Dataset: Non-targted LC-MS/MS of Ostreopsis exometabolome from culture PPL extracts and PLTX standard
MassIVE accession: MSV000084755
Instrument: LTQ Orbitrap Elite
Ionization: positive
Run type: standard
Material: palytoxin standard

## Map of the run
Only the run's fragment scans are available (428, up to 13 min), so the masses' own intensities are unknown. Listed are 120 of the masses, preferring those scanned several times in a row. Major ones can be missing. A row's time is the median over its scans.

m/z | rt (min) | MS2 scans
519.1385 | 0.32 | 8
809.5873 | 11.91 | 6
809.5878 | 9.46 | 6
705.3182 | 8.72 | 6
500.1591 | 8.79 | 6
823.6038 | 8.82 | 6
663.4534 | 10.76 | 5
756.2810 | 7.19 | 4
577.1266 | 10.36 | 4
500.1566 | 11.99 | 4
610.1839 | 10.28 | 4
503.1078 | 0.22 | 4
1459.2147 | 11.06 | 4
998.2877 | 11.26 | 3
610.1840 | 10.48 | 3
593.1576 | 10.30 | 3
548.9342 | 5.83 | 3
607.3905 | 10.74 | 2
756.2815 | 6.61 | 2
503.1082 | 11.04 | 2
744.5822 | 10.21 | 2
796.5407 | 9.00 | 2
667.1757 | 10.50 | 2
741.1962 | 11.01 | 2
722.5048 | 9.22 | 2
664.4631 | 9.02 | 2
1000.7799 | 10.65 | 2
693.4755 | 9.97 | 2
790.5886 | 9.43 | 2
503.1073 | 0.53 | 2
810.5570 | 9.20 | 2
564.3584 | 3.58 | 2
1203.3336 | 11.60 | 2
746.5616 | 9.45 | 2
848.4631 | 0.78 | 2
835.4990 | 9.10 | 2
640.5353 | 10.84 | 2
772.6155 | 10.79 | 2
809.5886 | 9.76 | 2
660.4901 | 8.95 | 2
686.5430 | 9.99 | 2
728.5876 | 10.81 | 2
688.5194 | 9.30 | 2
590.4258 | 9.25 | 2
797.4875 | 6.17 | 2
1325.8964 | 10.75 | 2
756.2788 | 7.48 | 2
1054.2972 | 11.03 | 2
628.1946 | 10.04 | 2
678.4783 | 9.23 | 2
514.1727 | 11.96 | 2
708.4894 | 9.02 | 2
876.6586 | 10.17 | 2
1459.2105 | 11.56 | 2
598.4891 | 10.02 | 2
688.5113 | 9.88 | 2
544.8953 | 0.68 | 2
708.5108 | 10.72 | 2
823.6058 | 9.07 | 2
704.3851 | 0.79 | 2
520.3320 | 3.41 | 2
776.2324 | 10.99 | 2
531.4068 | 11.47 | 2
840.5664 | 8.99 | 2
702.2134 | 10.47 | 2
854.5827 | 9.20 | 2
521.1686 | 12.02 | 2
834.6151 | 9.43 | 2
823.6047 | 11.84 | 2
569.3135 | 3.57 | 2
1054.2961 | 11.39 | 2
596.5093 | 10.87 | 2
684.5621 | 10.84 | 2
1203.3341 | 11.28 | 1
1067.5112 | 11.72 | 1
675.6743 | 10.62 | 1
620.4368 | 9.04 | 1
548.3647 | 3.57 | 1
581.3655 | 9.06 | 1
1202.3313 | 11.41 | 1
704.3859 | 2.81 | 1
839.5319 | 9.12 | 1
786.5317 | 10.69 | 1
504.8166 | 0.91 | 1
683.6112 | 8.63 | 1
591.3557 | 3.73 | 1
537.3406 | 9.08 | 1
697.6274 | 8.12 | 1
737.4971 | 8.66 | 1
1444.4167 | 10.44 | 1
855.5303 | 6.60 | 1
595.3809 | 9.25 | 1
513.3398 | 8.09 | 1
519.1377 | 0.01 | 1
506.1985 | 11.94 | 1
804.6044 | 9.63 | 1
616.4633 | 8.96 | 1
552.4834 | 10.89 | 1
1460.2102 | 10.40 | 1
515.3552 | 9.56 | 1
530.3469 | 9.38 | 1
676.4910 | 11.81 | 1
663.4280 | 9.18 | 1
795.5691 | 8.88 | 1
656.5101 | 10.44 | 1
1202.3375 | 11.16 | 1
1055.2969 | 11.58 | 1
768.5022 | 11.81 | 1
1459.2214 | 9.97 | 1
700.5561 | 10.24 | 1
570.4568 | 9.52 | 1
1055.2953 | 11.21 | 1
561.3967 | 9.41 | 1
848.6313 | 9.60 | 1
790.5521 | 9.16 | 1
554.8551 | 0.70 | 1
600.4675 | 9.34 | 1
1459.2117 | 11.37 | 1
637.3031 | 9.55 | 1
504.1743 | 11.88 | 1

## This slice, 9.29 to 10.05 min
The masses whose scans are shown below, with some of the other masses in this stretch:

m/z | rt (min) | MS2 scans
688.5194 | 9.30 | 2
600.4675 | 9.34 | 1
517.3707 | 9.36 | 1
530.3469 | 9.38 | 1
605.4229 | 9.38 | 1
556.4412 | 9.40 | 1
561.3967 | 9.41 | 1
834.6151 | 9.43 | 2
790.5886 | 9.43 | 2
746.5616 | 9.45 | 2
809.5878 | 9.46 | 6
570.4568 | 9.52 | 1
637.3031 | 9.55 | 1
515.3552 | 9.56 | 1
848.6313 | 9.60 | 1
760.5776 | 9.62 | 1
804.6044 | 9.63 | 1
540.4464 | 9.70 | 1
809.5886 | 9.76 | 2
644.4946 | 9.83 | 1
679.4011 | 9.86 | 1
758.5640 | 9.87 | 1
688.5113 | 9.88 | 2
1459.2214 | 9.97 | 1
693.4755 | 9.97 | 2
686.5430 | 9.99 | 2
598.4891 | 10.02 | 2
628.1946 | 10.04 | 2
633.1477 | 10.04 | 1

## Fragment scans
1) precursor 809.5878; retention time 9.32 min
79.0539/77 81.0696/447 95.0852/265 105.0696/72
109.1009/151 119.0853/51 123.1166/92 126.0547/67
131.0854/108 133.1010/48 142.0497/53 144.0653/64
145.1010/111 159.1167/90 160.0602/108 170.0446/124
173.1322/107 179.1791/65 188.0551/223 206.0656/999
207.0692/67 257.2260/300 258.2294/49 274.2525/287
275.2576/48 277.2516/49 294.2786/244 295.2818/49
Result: Small ions: 173.1322 C13H17+, 159.1167 C12H15+, 145.1010 C11H13+, 144.0653 C6H10NO3+, 142.0497 C6H8NO3+, 131.0854 C10H11+, 126.0547 C6H8NO2+, 123.1166 C9H15+, 119.0853 C9H11+, 109.1009 C8H13+, 105.0696 C8H9+, 95.0852 C7H11+, 81.0696 C6H9+, 79.0539 C6H7+. No formula scored well. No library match.

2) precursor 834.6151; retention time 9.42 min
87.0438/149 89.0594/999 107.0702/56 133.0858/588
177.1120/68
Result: [M+NH4]+ of C41H84O15; a weak lead is CCCCCCCCCCCCCOCCOCCOCCOCCOCCOCCOCCOCCOCCOCCOCCOCCOCCOCCO or something close to it. Confidence 0.51. Likely class: Organooxygen compounds.
Fragment ions:
177.1120: C8H17O4+
133.0858: C6H13O3+
107.0702: C4H11O3+
89.0594: C4H9O2+
87.0438: C4H7O2+
Structure candidates for C41H84O15 [M+NH4]+, most likely first:
CCCCCCCCCCCCCOCCOCCOCCOCCOCCOCCOCCOCCOCCOCCOCCOCCOCCOCCO (0.37)
CC(C)CCCCCCCCCCOCCOCCOCCOCCOCCOCCOCCOCCOCCOCCOCCOCCOCCOCCO (0.05)
something else (0.58)

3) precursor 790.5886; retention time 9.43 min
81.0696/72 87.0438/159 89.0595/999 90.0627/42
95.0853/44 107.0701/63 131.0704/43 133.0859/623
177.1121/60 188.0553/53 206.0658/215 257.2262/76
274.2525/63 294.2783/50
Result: Best ion formula, uncertain: C39H84NO14+. Confidence 0.58.
Fragment ions:
294.2783: C19H36NO+
274.2525: C19H32N+
257.2262: C19H29+
206.0658: C7H12NO6+
188.0553: C7H10NO5+
177.1121: C8H17O4+
133.0859: C6H13O3+
131.0704: C6H11O3+
107.0701: C4H11O3+
95.0853: C7H11+
89.0595: C4H9O2+
87.0438: C4H7O2+
81.0696: C6H9+

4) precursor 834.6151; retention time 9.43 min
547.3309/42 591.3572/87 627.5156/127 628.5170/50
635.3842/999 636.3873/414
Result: Likely formula C41H84O15 ([M+NH4]+, ion C41H88NO15+). This scan alone may not settle the call. Confidence 0.79.
Fragment ions:
635.3842: C28H59O15+
591.3572: C26H55O14+
547.3309: C24H51O13+
Structure candidates for C41H84O15 [M+NH4]+, most likely first:
CCCCCCCCCCCCCOCCOCCOCCOCCOCCOCCOCCOCCOCCOCCOCCOCCOCCOCCO (0.27)
CC(C)CCCCCCCCCCOCCOCCOCCOCCOCCOCCOCCOCCOCCOCCOCCOCCOCCOCCO (0.04)
something else (0.69)

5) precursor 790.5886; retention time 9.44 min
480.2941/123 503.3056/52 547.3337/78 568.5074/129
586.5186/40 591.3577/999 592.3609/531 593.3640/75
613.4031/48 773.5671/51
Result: Likely formula C39H80O14 ([M+NH4]+, ion C39H84NO14+). Confidence 0.72. Likely class: Organooxygen compounds. This scan alone may not settle the call.
Fragment ions:
591.3577: C26H55O14+
547.3337: C24H51O13+
503.3056: C22H47O12+
Structure candidates for C39H80O14 [M+NH4]+, most likely first:
CCCCCCCCCCCCCOCCOCCOCCOCCOCCOCCOCCOCCOCCOCCOCCOCCOCCO (0.22)
CCCCCCCCCCCC(C)OCCOCCOCCOCCOCCOCCOCCOCCOCCOCCOCCOCCOCCO (in silico) (0.03)
CC(C)CCCCCCCCCCOCCOCCOCCOCCOCCOCCOCCOCCOCCOCCOCCOCCOCCO (0.03)
something else (0.72)

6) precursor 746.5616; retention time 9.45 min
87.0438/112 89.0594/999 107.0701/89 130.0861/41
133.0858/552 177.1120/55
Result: Likely formula C37H76O13 ([M+NH4]+, ion C37H80NO13+). Confidence 0.88.
Fragment ions:
177.1120: C8H17O4+
133.0858: C6H13O3+
107.0701: C4H11O3+
89.0594: C4H9O2+
87.0438: C4H7O2+
Structure candidates for C37H76O13 [M+NH4]+, most likely first:
CCCCCCCCCCCCCOCCOCCOCCOCCOCCOCCOCCOCCOCCOCCOCCOCCO (0.46)
CC(C)CCCCCCCCCCOCCOCCOCCOCCOCCOCCOCCOCCOCCOCCOCCOCCO (0.04)
something else (0.50)

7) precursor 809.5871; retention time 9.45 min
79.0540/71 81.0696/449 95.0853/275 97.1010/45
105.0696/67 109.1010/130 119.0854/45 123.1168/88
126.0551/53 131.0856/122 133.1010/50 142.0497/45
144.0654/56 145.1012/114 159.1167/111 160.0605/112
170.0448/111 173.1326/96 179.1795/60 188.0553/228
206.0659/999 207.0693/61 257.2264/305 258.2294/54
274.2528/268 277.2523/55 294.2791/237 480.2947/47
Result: Small ions: 173.1326 C13H17+, 159.1167 C12H15+, 145.1012 C11H13+, 144.0654 C6H10NO3+, 133.1010 C10H13+, 131.0856 C10H11+, 126.0551 C6H8NO2+, 123.1168 C9H15+, 109.1010 C8H13+, 105.0696 C8H9+, 95.0853 C7H11+, 81.0696 C6H9+, 79.0540 C6H7+. No formula scored well. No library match.

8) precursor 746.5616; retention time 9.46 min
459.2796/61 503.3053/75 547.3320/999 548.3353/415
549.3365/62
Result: Likely formula C37H76O13 ([M+NH4]+, ion C37H80NO13+). This scan alone may not settle the call. Confidence 0.83.
Fragment ions:
547.3320: C24H51O13+
503.3053: C22H47O12+
459.2796: C20H43O11+
Structure candidates for C37H76O13 [M+NH4]+, most likely first:
CCCCCCCCCCCCCOCCOCCOCCOCCOCCOCCOCCOCCOCCOCCOCCOCCO (0.38)
CC(C)CCCCCCCCCCOCCOCCOCCOCCOCCOCCOCCOCCOCCOCCOCCOCCO (0.04)
something else (0.58)

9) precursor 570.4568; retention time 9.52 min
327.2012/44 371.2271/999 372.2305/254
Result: Best ion formula, uncertain: C29H64NO9+. Confidence 0.65.
Fragment ions:
371.2271: C16H35O9+
327.2012: C14H31O8+
Structure candidates for C29H60O9 [M+NH4]+, most likely first:
CCCCCCCCCCCC(C)OCCOCCOCCOCCOCCOCCOCCOCCO (0.26)
CCCCCCCCCCC(CC)OCCOCCOCCOCCOCCOCCOCCOCCO (in silico) (0.03)
something else (0.71)

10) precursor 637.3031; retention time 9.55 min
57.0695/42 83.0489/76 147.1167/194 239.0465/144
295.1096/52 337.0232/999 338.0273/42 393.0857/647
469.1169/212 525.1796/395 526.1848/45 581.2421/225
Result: Best ion formula, uncertain: C33H51O8P2+. Confidence 0.58.
Fragment ions:
581.2421: C29H43O8P2+ (loss of C4H8)
525.1796: C25H35O8P2+
469.1169: C21H27O8P2+
393.0857: C15H23O8P2+
337.0232: C11H15O8P2+
295.1096: C15H20O4P+
239.0465: C11H12O4P+
147.1167: C11H15+
83.0489: C5H7O+
57.0695: C4H9+
Structure candidates for C33H50O8P2 [M+H]+, most likely first:
CC(C)(C)c1ccc(OP2(=O)OCC3(CO2)COP(=O)(Oc2ccc(C(C)(C)C)cc2C(C)(C)C)OC3)c(C(C)(C)C)c1 (0.47)
something else (0.53)

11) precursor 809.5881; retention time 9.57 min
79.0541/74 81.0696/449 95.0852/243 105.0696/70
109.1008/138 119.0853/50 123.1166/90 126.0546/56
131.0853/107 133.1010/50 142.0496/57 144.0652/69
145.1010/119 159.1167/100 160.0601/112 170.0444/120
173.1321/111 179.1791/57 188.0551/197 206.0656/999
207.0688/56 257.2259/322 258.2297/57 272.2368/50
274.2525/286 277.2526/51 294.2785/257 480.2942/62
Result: Small ions: 173.1321 C13H17+, 159.1167 C12H15+, 145.1010 C11H13+, 144.0652 C6H10NO3+, 142.0496 C6H8NO3+, 133.1010 C10H13+, 131.0853 C10H11+, 123.1166 C9H15+, 119.0853 C9H11+, 109.1008 C8H13+, 105.0696 C8H9+, 95.0852 C7H11+, 81.0696 C6H9+, 79.0541 C6H7+. No formula scored well. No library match.

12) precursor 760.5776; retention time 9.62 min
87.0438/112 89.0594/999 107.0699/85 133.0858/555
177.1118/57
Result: [M+NH4]+ of C38H78O13; a weak lead is CCCCCCCCCCCCCCOCCOCCOCCOCCOCCOCCOCCOCCOCCOCCOCCOCCO or something close to it. Confidence 0.64. Likely class: Organooxygen compounds.
Fragment ions:
177.1118: C8H17O4+
133.0858: C6H13O3+
107.0699: C4H11O3+
89.0594: C4H9O2+
87.0438: C4H7O2+

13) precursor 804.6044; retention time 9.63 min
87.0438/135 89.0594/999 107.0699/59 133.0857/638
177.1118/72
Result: Small ions: 133.0857 C6H13O3+, 107.0699 C4H11O3+, 89.0594 C4H9O2+, 87.0438 C4H7O2+. Often a marker: 133.0857 (polyethylene glycol unit), 89.0594 (polyethylene glycol unit); isomers are possible. No formula scored well. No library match.

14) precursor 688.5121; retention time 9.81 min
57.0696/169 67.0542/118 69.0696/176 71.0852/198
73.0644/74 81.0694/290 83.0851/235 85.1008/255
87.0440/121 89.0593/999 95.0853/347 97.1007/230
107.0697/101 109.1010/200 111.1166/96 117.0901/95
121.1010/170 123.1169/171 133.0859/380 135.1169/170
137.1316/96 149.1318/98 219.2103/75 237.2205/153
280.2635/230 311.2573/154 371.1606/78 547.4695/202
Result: Small ions: 149.1318 C11H17+, 137.1316 C10H17+, 135.1169 C10H15+, 133.0859 C6H13O3+, 123.1169 C9H15+, 121.1010 C9H13+, 111.1166 C8H15+, 109.1010 C8H13+, 107.0697 C4H11O3+, 97.1007 C7H13+, 95.0853 C7H11+, 89.0593 C4H9O2+, 87.0440 C4H7O2+, 85.1008 C6H13+, 83.0851 C6H11+, 81.0694 C6H9+, 71.0852 C5H11+, 69.0696 C5H9+, 67.0542 C5H7+, 57.0696 C4H9+. Often a marker: 133.0859 (polyethylene glycol unit), 89.0593 (polyethylene glycol unit); isomers are possible. No formula scored well. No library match.

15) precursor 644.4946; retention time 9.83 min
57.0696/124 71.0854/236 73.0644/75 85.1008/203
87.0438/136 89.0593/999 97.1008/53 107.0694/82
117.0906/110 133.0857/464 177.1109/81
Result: [M+NH4]+ of C32H66O11; a weak lead is CCCCCCCCCCCCOCCOCCOCCOCCOCCOCCOCCOCCOCCOCCO or something close to it. Confidence 0.52. Likely class: Organooxygen compounds.
Fragment ions:
177.1109: C8H17O4+
133.0857: C6H13O3+
117.0906: C6H13O2+
107.0694: C4H11O3+
97.1008: C7H13+
89.0593: C4H9O2+
87.0438: C4H7O2+
85.1008: C6H13+
73.0644: C4H9O+
71.0854: C5H11+
57.0696: C4H9+

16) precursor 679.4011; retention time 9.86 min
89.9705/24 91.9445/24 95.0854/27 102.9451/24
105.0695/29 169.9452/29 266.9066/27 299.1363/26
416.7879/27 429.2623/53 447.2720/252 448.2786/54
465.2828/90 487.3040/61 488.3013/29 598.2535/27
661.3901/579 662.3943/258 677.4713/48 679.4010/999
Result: [M+Na]+ of C35H60O11; a weak lead is Monensin B, COC(C(C)C(=O)O)C(C)C1OC2(CCC(C)(C3CCC(C)(C4OC(C5OC(O)(CO)C(C)CC5C)CC4C)O3)O2)CC(O)C1C or something close to it. Confidence 0.50. Likely class: Fatty Acyls.
Fragment ions:
679.4010: precursor
661.3901: C35H58NaO10+ (loss of H2O)
487.3040: C27H44NaO6+
429.2623: C24H38NaO5+
105.0695: C8H9+
95.0854: C7H11+
Structure candidates for C35H60O11 [M+Na]+, most likely first:
Monensin B, COC(C(C)C(=O)O)C(C)C1OC2(CCC(C)(C3CCC(C)(C4OC(C5OC(O)(CO)C(C)CC5C)CC4C)O3)O2)CC(O)C1C (0.35)
something else (0.65)

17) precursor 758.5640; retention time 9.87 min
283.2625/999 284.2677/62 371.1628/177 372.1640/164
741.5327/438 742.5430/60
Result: No formula scored well. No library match.

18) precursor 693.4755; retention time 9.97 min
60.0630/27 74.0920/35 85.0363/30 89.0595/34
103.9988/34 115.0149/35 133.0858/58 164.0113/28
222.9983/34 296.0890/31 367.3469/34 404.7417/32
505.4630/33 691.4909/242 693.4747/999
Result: Small ions: 133.0858 C6H13O3+, 89.0595 C4H9O2+. Often a marker: 133.0858 (polyethylene glycol unit); isomers are possible. No formula scored well. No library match.

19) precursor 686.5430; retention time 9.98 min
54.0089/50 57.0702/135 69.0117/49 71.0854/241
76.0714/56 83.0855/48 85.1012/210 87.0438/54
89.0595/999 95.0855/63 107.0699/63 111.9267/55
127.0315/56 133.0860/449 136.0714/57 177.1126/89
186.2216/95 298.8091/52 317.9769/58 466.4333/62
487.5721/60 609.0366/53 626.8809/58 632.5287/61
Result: [M+NH4]+ of C35H72O11; a weak lead is CCCCCCCCCCCCCCCOCCOCCOCCOCCOCCOCCOCCOCCOCCOCCO or something close to it. Confidence 0.52.
Fragment ions:
186.2216: C12H28N+
177.1126: C8H17O4+
133.0860: C6H13O3+
107.0699: C4H11O3+
95.0855: C7H11+
89.0595: C4H9O2+
87.0438: C4H7O2+
85.1012: C6H13+
83.0855: C6H11+
71.0854: C5H11+
57.0702: C4H9+
Structure candidates for C35H72O11 [M+NH4]+, most likely first:
CCCCCCCCCCCCCCCOCCOCCOCCOCCOCCOCCOCCOCCOCCOCCO (0.40)
something else (0.60)

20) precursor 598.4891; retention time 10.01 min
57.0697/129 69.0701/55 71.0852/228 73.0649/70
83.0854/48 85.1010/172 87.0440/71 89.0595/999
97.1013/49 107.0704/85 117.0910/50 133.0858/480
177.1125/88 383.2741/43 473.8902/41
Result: [M+NH4]+ of C31H64O9; a weak lead is CCCCCCCCCCCCCCCOCCOCCOCCOCCOCCOCCOCCOCCO or something close to it. Confidence 0.63. Likely class: Organooxygen compounds.
Fragment ions:
117.0910: C6H13O2+
107.0704: C4H11O3+
97.1013: C7H13+
87.0440: C4H7O2+
85.1010: C6H13+
83.0854: C6H11+
73.0649: C4H9O+
71.0852: C5H11+
69.0701: C5H9+
57.0697: C4H9+

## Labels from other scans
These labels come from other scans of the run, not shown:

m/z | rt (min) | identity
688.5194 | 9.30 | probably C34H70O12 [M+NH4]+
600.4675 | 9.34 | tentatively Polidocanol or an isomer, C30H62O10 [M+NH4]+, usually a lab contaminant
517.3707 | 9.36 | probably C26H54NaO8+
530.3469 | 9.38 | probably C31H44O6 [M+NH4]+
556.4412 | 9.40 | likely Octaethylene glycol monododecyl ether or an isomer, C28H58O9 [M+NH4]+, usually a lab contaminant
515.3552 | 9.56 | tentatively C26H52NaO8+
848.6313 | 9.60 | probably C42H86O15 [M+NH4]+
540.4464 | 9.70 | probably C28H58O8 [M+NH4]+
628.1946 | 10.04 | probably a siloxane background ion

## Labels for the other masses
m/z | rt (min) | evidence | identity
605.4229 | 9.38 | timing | probably [M+Na]+ of the molecule that gives 600.4675 (tentatively Polidocanol or an isomer), usually a lab contaminant
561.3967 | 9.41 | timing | probably [M+Na]+ of the molecule that gives 556.4412 (likely Octaethylene glycol monododecyl ether or an isomer), usually a lab contaminant
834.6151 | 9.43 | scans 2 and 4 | tentatively CCCCCCCCCCCCCOCCOCCOCCOCCOCCOCCOCCOCCOCCOCCOCCOCCOCCOCCO or an isomer, C41H84O15 [M+NH4]+, usually a lab contaminant
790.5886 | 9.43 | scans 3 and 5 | probably C39H80O14 [M+NH4]+
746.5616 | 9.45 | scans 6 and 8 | probably C37H76O13 [M+NH4]+
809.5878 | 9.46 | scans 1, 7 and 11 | no label
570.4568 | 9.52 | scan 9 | tentatively C29H64NO9+
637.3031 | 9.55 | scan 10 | tentatively C33H51O8P2+
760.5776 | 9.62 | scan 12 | tentatively CCCCCCCCCCCCCCOCCOCCOCCOCCOCCOCCOCCOCCOCCOCCOCCOCCO or an isomer, C38H78O13 [M+NH4]+, usually a lab contaminant
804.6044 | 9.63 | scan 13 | no label
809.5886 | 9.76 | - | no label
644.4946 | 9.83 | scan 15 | tentatively CCCCCCCCCCCCOCCOCCOCCOCCOCCOCCOCCOCCOCCOCCO or an isomer, C32H66O11 [M+NH4]+, usually a lab contaminant
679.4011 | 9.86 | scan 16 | tentatively Monensin B or an isomer, C35H60O11 [M+Na]+
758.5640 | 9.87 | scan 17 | no label
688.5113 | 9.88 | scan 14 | no label
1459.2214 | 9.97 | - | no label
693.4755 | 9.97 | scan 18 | no label
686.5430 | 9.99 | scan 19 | tentatively CCCCCCCCCCCCCCCOCCOCCOCCOCCOCCOCCOCCOCCOCCOCCO or an isomer, C35H72O11 [M+NH4]+, usually a lab contaminant
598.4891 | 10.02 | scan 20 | tentatively CCCCCCCCCCCCCCCOCCOCCOCCOCCOCCOCCOCCOCCO or an isomer, C31H64O9 [M+NH4]+, usually a lab contaminant
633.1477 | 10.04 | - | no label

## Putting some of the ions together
- At 9.34 min, 2 masses probably come from one molecule, tentatively Polidocanol or an isomer (C30H62O10), usually a lab contaminant: 600.4675 [M+NH4]+ and 605.4229 [M+Na]+.
- At 9.40 min, 2 masses probably come from one molecule, likely Octaethylene glycol monododecyl ether or an isomer (C28H58O9), usually a lab contaminant: 556.4412 [M+NH4]+ and 561.3967 [M+Na]+.